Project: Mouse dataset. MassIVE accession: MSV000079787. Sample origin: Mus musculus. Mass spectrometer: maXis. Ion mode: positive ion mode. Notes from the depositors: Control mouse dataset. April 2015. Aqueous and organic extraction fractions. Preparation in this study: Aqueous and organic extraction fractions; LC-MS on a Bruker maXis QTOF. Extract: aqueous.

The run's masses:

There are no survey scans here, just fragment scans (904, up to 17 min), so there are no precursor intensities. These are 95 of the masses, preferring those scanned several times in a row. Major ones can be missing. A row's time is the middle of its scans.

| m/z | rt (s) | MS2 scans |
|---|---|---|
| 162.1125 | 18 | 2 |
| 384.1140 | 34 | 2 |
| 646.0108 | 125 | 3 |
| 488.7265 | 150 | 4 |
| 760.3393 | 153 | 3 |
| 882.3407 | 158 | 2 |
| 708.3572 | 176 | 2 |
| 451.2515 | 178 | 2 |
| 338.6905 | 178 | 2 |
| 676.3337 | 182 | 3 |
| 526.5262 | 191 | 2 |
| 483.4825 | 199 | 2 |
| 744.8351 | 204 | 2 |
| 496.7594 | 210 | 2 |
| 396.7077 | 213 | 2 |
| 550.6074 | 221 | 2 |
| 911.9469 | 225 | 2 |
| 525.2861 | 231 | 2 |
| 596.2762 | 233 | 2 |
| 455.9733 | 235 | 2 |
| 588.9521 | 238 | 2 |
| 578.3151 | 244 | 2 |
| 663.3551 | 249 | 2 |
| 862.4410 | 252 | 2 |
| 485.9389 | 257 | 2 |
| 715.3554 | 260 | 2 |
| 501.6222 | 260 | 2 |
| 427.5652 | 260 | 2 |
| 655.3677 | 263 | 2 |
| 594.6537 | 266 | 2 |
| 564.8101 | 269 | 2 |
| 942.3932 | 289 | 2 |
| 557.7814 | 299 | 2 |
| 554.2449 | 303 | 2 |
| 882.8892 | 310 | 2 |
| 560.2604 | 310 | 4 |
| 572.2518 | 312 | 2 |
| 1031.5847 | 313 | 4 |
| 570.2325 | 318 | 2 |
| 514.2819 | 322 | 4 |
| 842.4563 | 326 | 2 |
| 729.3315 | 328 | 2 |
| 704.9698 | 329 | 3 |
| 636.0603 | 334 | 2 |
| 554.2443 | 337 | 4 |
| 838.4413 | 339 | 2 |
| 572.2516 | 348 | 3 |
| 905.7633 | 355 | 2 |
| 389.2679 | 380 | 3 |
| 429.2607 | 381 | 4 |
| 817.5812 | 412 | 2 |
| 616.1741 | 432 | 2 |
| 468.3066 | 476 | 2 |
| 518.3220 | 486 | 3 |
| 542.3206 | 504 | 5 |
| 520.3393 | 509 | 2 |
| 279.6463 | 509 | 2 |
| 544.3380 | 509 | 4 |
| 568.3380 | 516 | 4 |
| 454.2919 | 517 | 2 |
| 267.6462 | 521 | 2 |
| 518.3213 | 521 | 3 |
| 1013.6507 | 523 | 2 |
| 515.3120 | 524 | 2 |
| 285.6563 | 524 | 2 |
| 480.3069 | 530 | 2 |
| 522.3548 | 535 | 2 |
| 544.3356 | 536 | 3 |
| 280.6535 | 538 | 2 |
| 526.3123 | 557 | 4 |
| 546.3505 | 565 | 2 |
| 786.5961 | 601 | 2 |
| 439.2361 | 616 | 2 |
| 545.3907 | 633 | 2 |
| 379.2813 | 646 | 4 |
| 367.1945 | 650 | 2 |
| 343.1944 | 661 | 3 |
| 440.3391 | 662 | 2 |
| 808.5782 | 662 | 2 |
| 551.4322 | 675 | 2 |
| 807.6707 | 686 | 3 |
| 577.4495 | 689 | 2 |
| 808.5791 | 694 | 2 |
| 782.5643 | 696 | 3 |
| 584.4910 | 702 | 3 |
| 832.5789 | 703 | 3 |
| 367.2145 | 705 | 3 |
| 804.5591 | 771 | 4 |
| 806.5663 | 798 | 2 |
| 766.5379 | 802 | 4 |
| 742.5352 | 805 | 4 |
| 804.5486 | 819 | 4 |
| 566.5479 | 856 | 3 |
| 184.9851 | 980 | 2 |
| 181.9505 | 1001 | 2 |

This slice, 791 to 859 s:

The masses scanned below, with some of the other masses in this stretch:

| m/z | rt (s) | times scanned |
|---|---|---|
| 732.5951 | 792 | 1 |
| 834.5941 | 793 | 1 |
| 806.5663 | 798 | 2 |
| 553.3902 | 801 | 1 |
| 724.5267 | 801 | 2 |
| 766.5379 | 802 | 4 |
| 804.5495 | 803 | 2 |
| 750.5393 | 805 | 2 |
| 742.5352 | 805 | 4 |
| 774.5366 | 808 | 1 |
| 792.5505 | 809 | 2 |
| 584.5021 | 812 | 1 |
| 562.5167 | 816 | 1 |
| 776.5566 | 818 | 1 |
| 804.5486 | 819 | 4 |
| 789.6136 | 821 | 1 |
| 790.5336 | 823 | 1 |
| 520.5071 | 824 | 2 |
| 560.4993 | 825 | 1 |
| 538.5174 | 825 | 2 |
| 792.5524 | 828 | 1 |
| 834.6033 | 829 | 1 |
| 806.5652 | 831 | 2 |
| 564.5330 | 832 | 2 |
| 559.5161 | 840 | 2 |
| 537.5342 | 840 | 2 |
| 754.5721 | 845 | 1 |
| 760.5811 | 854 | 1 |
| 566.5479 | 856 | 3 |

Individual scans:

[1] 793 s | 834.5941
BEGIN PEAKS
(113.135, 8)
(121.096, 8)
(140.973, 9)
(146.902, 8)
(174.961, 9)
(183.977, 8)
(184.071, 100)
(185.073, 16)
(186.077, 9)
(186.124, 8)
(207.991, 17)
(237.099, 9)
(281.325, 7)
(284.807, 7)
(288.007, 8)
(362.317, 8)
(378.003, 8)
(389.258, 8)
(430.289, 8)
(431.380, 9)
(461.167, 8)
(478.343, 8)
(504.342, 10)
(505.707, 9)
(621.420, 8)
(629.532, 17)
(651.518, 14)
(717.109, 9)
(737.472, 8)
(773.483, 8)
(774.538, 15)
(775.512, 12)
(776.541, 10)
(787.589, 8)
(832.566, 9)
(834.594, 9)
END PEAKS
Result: PC 40:6, C48H84NO8P, [M+H]+; phosphatidylcholine by its class-specific fragments.
Peak assignments: 834.594: C48H85NO8P+ (precursor); 774.538: C45H77NO7P+ (loss of C3H8O); 504.342: C26H51NO6P+; 478.343: C28H49NO3P+; 430.289: C19H45NO7P+; 207.991: C9H5O4P+•

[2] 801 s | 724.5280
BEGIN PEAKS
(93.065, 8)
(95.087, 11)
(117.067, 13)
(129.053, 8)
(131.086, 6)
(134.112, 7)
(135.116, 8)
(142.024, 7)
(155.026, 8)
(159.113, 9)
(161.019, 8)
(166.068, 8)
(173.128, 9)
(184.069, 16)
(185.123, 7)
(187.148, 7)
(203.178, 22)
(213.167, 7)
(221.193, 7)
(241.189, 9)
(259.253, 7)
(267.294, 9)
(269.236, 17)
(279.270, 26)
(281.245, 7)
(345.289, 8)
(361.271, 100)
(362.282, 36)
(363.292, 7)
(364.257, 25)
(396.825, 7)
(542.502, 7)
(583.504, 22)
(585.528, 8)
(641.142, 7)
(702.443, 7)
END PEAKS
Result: The ion is C41H75NO7P+. Confidence 0.97. Likely class: Glycerophospholipids.
Peak assignments: 583.504: C39H67O3+; 364.257: C18H39NO4P+; 361.271: C23H37O3+; 281.245: C18H33O2+; 203.178: C15H23+; 187.148: C14H19+; 135.116: C10H15+; 131.086: C10H11+; 129.053: C6H9O3+

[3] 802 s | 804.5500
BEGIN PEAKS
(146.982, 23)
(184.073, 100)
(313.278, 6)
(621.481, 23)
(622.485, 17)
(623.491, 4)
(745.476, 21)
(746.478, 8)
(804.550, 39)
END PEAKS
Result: Lipid PC 38:7 (C46H78NO8P, [M+H]+); chains and positions are not fixed. Confidence 0.91.
Peak assignments: 804.550: C46H79NO8P+ (precursor); 745.476: C43H70O8P+ (loss of C3H9N); 184.073: C5H15NO4P+

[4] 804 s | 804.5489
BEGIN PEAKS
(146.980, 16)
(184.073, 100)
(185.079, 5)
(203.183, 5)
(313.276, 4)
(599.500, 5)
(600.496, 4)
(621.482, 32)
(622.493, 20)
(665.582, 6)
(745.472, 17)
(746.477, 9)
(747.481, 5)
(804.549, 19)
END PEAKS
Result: Lipid PC 38:7 (C46H78NO8P, [M+H]+); chains and positions are not fixed. Confidence 0.91.
Peak assignments: 804.549: C46H79NO8P+ (precursor); 746.477: C42H69NO8P+ (loss of C4H10); 745.472: C43H70O8P+ (loss of C3H9N); 665.582: C45H77O3+; 600.496: C38H66NO4+; 599.500: C39H67O4+; 184.073: C5H15NO4P+

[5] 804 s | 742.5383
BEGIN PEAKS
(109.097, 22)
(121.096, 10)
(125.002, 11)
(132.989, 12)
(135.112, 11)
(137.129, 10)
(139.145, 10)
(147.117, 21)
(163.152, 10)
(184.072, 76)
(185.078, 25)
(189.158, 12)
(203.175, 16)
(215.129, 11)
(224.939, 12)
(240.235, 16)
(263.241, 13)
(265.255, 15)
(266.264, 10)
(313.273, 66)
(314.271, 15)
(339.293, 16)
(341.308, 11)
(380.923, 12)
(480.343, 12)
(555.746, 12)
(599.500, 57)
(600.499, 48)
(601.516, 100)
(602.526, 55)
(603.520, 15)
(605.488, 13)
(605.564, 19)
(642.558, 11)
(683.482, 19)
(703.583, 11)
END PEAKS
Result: The ion is C41H77NO8P+. Confidence 0.99. Likely class: Glycerophospholipids.
Peak assignments: 683.482: C38H70NO7P+•; 642.558: C38H77NO4P+ (loss of C3O4); 605.488: C34H70O6P+; 602.526: C35H73NO4P+; 601.516: C39H69O4+; 600.499: C38H66NO4+; 599.500: C39H67O4+; 480.343: C24H51NO6P+; 341.308: C24H39N+•; 339.293: C24H37N+•; 313.273: C19H37O3+; 215.129: C14H17NO+•; 184.072: C5H15NO4P+; 147.117: C11H15+

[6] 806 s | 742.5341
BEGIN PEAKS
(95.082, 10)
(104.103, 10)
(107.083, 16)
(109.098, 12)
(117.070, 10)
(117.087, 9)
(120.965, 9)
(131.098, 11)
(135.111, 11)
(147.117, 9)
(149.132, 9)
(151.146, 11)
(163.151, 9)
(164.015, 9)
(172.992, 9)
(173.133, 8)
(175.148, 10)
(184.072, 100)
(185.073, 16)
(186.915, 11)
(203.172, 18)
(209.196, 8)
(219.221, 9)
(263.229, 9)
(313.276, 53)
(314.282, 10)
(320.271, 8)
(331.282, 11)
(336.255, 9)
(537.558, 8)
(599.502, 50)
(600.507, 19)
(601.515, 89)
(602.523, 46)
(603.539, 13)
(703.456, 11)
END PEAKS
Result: The ion is C41H77NO8P+. Confidence 0.95. Likely class: Glycerophospholipids.
Peak assignments: 602.523: C35H73NO4P+; 601.515: C39H69O4+; 599.502: C39H67O4+; 537.558: C36H73O2+; 331.282: C19H39O4+; 313.276: C22H35N+•; 184.072: C5H15NO4P+; 175.148: C13H19+; 149.132: C11H17+; 147.117: C11H15+; 117.070: C9H9+

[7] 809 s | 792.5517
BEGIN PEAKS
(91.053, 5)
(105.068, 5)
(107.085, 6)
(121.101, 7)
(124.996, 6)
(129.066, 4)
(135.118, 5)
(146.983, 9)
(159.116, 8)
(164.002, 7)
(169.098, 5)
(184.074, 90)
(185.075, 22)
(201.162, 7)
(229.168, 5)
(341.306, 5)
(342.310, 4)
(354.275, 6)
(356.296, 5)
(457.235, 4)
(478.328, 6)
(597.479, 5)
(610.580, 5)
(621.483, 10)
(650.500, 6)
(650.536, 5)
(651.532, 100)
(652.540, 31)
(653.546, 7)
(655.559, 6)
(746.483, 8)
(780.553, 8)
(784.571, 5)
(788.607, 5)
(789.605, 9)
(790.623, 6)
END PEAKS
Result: The ion is C45H79NO8P+. Confidence 0.98. Likely class: Glycerophospholipids.
Peak assignments: 652.540: C39H75NO4P+; 651.532: C43H71O4+; 478.328: C24H49NO6P+; 457.235: C23H38O7P+; 356.296: C24H38NO+; 354.275: C17H41NO4P+; 201.162: C15H21+; 169.098: C6H18O3P+; 159.116: C12H15+; 146.983: C4H4O4P+; 121.101: C9H13+; 107.085: C8H11+; 91.053: C7H7+

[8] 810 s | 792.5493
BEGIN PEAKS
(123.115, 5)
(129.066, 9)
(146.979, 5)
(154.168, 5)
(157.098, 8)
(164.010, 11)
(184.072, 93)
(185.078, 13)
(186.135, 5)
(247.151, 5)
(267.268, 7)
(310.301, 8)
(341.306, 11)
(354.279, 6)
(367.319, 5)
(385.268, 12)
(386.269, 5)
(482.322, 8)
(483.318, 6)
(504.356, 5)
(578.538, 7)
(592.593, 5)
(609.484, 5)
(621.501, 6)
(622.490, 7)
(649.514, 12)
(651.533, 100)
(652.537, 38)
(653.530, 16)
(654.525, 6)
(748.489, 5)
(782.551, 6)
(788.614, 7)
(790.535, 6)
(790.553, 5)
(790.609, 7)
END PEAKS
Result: The ion is C45H79NO8P+. Confidence 1.00. Likely class: Glycerophospholipids.
Peak assignments: 748.489: C42H71NO8P+ (loss of C3H8); 651.533: C43H71O4+; 504.356: C30H51NO3P+; 483.318: C27H48O5P+; 385.268: C18H42O6P+; 367.319: C23H43O3+; 354.279: C24H36NO+; 267.268: C18H35O+; 184.072: C5H15NO4P+; 164.010: C4H7NO4P+

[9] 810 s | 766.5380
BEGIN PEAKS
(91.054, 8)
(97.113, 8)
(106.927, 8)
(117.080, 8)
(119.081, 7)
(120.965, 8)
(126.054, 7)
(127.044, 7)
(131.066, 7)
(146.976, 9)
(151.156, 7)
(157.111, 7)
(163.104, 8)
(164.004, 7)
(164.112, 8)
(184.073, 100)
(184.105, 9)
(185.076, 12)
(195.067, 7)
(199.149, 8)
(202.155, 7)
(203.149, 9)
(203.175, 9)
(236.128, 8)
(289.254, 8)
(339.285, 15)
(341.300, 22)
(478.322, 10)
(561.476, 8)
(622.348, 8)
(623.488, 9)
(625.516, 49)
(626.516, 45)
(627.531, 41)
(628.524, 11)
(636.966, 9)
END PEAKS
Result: The ion is C43H77NO8P+. Confidence 0.98. Likely class: Glycerophospholipids.
Peak assignments: 627.531: C41H71O4+; 625.516: C41H69O4+; 236.128: C13H18NO3+; 184.073: C5H15NO4P+; 126.054: C6H8NO2+; 91.054: C7H7+

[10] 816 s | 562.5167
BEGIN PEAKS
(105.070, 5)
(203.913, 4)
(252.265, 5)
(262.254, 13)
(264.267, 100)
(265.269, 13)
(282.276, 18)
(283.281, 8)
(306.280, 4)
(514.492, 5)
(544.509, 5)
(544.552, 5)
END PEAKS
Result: ceramide; Cer 18:1;O2/18:2; C36H67NO3; [M+H]+.
Peak assignments: 544.509: C36H66NO2+ (loss of H2O); 306.280: C20H36NO+; 282.276: C18H36NO+; 264.267: C18H34N+; 262.254: C18H32N+; 105.070: C8H9+

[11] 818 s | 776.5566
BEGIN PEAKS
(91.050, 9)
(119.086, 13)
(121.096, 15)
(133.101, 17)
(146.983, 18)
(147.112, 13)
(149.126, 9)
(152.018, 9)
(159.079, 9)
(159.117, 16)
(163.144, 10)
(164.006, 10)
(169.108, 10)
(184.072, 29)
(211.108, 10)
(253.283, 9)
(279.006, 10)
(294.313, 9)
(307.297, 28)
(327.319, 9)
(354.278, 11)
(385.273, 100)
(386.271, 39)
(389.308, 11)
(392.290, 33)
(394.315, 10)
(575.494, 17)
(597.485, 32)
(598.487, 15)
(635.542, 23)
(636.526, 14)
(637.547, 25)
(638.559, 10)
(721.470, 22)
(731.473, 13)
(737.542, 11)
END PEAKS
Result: The ion is C45H79NO7P+. Confidence 0.99. Likely class: Glycerophospholipids.
Peak assignments: 737.542: C43H78O7P+ (loss of C2HN); 635.542: C43H71O3+; 389.308: C28H39N+•; 385.273: C25H37O3+; 307.297: C21H39O+; 294.313: C20H40N+; 211.108: C8H20O4P+; 184.072: C5H15NO4P+; 159.117: C12H15+; 159.079: C11H11O+; 146.983: C4H4O4P+; 133.101: C10H13+; 119.086: C9H11+

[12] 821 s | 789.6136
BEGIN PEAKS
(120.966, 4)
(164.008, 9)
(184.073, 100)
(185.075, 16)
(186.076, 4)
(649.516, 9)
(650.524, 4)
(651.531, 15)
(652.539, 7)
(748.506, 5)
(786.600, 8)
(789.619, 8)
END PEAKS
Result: Ion formula probably C44H87NO8P+. The selected precursor is its M+1 isotope peak. Confidence 0.59.

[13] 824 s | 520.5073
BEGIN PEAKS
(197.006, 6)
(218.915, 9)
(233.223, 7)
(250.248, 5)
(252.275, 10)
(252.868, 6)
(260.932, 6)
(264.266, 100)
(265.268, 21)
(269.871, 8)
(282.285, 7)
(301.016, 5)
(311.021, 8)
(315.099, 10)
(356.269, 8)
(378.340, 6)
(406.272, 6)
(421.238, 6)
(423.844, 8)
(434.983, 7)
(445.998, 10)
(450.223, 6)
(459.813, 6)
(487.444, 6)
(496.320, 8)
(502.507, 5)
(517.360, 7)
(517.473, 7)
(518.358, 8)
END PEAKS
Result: ceramide; Cer 18:1;O2/16:0; C34H67NO3; [M+H-H2O]+. Double-bond positions are not determined.
Peak assignments: 264.266: C18H34N+

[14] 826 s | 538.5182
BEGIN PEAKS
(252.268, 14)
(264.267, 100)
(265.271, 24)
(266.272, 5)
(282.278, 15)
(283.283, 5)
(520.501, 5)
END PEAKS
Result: Elutes with scan 13, and the two masses fit one molecule, C34H67NO3, as [M+H-H2O]+ there and [M+H]+ here. The fragments point to ceramide: Cer 18:1;O2/16:0, C34H67NO3, [M+H]+.
Peak assignments: 282.278: C18H36NO+; 264.267: C18H34N+; 252.268: C17H34N+

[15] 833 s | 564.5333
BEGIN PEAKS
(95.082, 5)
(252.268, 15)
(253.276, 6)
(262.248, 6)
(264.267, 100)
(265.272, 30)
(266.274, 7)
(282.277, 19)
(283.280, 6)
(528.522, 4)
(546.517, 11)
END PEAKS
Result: Cer 18:1;O2/18:1, C36H69NO3, [M+H]+; ceramide by its class-specific fragments. Double-bond positions are not determined.
Peak assignments: 282.277: C18H36NO+; 264.267: C18H34N+; 252.268: C17H34N+

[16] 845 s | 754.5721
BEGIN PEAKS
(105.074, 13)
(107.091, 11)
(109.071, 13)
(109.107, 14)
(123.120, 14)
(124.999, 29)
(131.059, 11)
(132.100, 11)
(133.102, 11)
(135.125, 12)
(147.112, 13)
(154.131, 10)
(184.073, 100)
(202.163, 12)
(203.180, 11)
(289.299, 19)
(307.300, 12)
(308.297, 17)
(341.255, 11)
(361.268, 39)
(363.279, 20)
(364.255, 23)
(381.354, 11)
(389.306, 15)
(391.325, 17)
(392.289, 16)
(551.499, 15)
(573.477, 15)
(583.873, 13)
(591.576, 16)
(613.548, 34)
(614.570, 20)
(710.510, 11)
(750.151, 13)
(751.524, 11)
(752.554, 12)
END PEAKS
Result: Ion formula probably C43H81NO7P+. Confidence 0.70. Likely class: Glycerophospholipids.
Peak assignments: 710.510: C40H73NO7P+ (loss of C3H8); 591.576: C42H73N+•; 551.499: C35H67O4+; 392.289: C20H43NO4P+; 307.300: C21H39O+; 203.180: C15H23+; 184.073: C5H15NO4P+; 133.102: C10H13+; 124.999: C2H6O4P+

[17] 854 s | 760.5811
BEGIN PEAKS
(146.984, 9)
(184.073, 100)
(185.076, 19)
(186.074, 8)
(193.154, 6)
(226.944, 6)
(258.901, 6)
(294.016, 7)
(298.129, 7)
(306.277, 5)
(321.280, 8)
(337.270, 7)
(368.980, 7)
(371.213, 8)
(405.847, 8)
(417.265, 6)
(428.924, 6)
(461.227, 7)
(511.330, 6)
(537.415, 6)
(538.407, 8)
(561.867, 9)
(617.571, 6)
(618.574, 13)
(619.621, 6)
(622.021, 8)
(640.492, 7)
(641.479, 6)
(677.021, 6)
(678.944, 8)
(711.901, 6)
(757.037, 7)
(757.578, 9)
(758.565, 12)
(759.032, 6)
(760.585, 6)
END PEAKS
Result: Likely the lipid PC 34:1 (C42H82NO8P, [M+H]+). Confidence 0.76.
Peak assignments: 760.585: C42H83NO8P+ (precursor); 640.492: C33H71NO8P+; 337.270: C21H37O3+; 321.280: C21H37O2+; 306.277: C20H36NO+; 184.073: C5H15NO4P+; 146.984: C4H4O4P+

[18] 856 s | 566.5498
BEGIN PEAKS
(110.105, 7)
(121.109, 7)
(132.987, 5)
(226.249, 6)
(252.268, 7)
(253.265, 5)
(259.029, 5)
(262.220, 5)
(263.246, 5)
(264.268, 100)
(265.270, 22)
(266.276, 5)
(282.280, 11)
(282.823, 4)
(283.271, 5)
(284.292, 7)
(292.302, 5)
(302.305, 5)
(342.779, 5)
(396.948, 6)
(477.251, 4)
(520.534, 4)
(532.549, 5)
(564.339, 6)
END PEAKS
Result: Cer 18:1;O2/18:0, C36H71NO3, [M+H]+; ceramide by its class-specific fragments. Double-bond positions are not determined.
Peak assignments: 302.305: C18H40NO2+; 284.292: C18H38NO+; 282.280: C18H36NO+; 264.268: C18H34N+; 252.268: C17H34N+

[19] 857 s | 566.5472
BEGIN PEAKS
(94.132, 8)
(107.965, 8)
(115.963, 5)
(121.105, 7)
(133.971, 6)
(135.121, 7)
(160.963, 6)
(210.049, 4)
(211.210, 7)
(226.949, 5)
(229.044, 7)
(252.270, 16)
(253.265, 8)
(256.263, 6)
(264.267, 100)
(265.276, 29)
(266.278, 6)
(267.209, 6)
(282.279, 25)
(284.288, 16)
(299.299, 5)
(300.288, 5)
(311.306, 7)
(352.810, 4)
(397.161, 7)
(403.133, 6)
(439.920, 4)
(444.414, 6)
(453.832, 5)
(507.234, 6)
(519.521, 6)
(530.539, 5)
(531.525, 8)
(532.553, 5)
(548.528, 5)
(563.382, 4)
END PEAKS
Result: Cer 18:1;O2/18:0, C36H71NO3, [M+H]+; ceramide by its class-specific fragments.
Peak assignments: 300.288: C18H38NO2+; 282.279: C18H36NO+; 264.267: C18H34N+; 256.263: C16H34NO+

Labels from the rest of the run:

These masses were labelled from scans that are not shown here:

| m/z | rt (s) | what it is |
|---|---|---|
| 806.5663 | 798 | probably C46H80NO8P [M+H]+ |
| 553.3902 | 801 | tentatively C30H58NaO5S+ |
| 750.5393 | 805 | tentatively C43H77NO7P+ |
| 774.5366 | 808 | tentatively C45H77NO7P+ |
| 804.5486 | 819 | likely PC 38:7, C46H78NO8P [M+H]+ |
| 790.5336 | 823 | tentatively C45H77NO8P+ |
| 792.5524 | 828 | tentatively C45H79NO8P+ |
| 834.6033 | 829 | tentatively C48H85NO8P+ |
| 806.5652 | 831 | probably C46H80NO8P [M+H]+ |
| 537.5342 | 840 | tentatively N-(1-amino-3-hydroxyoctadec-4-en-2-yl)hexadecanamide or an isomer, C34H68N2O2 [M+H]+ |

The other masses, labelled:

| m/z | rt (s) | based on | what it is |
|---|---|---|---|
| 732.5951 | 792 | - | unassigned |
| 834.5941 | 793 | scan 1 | PC 40:6, C48H84NO8P [M+H]+ |
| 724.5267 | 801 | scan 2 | C41H75NO7P+ |
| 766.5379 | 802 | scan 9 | C43H77NO8P+ |
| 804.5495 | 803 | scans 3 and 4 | PC 38:7, C46H78NO8P [M+H]+ |
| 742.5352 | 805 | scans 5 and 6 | C41H77NO8P+ |
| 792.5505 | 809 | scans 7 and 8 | C45H79NO8P+ |
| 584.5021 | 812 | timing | probably [M+Na]+ of the molecule that gives 562.5167 (Cer 18:1;O2/18:2) |
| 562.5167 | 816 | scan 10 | Cer 18:1;O2/18:2, C36H67NO3 [M+H]+ |
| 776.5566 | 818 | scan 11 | C45H79NO7P+ |
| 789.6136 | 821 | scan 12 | perhaps an isotope peak of C44H87NO8P+ |
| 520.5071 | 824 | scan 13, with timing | probably [M+H-H2O]+ of the molecule that gives 538.5174 (Cer 18:1;O2/16:0) |
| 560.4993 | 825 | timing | probably [M+Na]+ of the molecule that gives 538.5174 (Cer 18:1;O2/16:0) |
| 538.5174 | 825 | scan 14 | Cer 18:1;O2/16:0, C34H67NO3 [M+H]+ |
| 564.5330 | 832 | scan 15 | Cer 18:1;O2/18:1, C36H69NO3 [M+H]+ |
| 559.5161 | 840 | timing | probably [M+Na]+ of the molecule that gives 537.5342 (C34H68N2O2) |
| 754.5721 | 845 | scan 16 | tentatively C43H81NO7P+ |
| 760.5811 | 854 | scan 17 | likely PC 34:1, C42H82NO8P [M+H]+ |
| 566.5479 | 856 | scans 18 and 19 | Cer 18:1;O2/18:0, C36H71NO3 [M+H]+ |

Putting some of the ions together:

- At 816 s, 2 masses probably come from one molecule, Cer 18:1;O2/18:2 (C36H67NO3): 562.5167 [M+H]+ and 584.5021 [M+Na]+.
- At 825 s, 3 masses probably come from one molecule, Cer 18:1;O2/16:0 (C34H67NO3): 538.5174 [M+H]+, 560.4993 [M+Na]+ and 520.5071 [M+H-H2O]+.
- At 840 s, 2 masses probably come from one molecule, tentatively N-(1-amino-3-hydroxyoctadec-4-en-2-yl)hexadecanamide or an isomer (C34H68N2O2): 537.5342 [M+H]+ and 559.5161 [M+Na]+.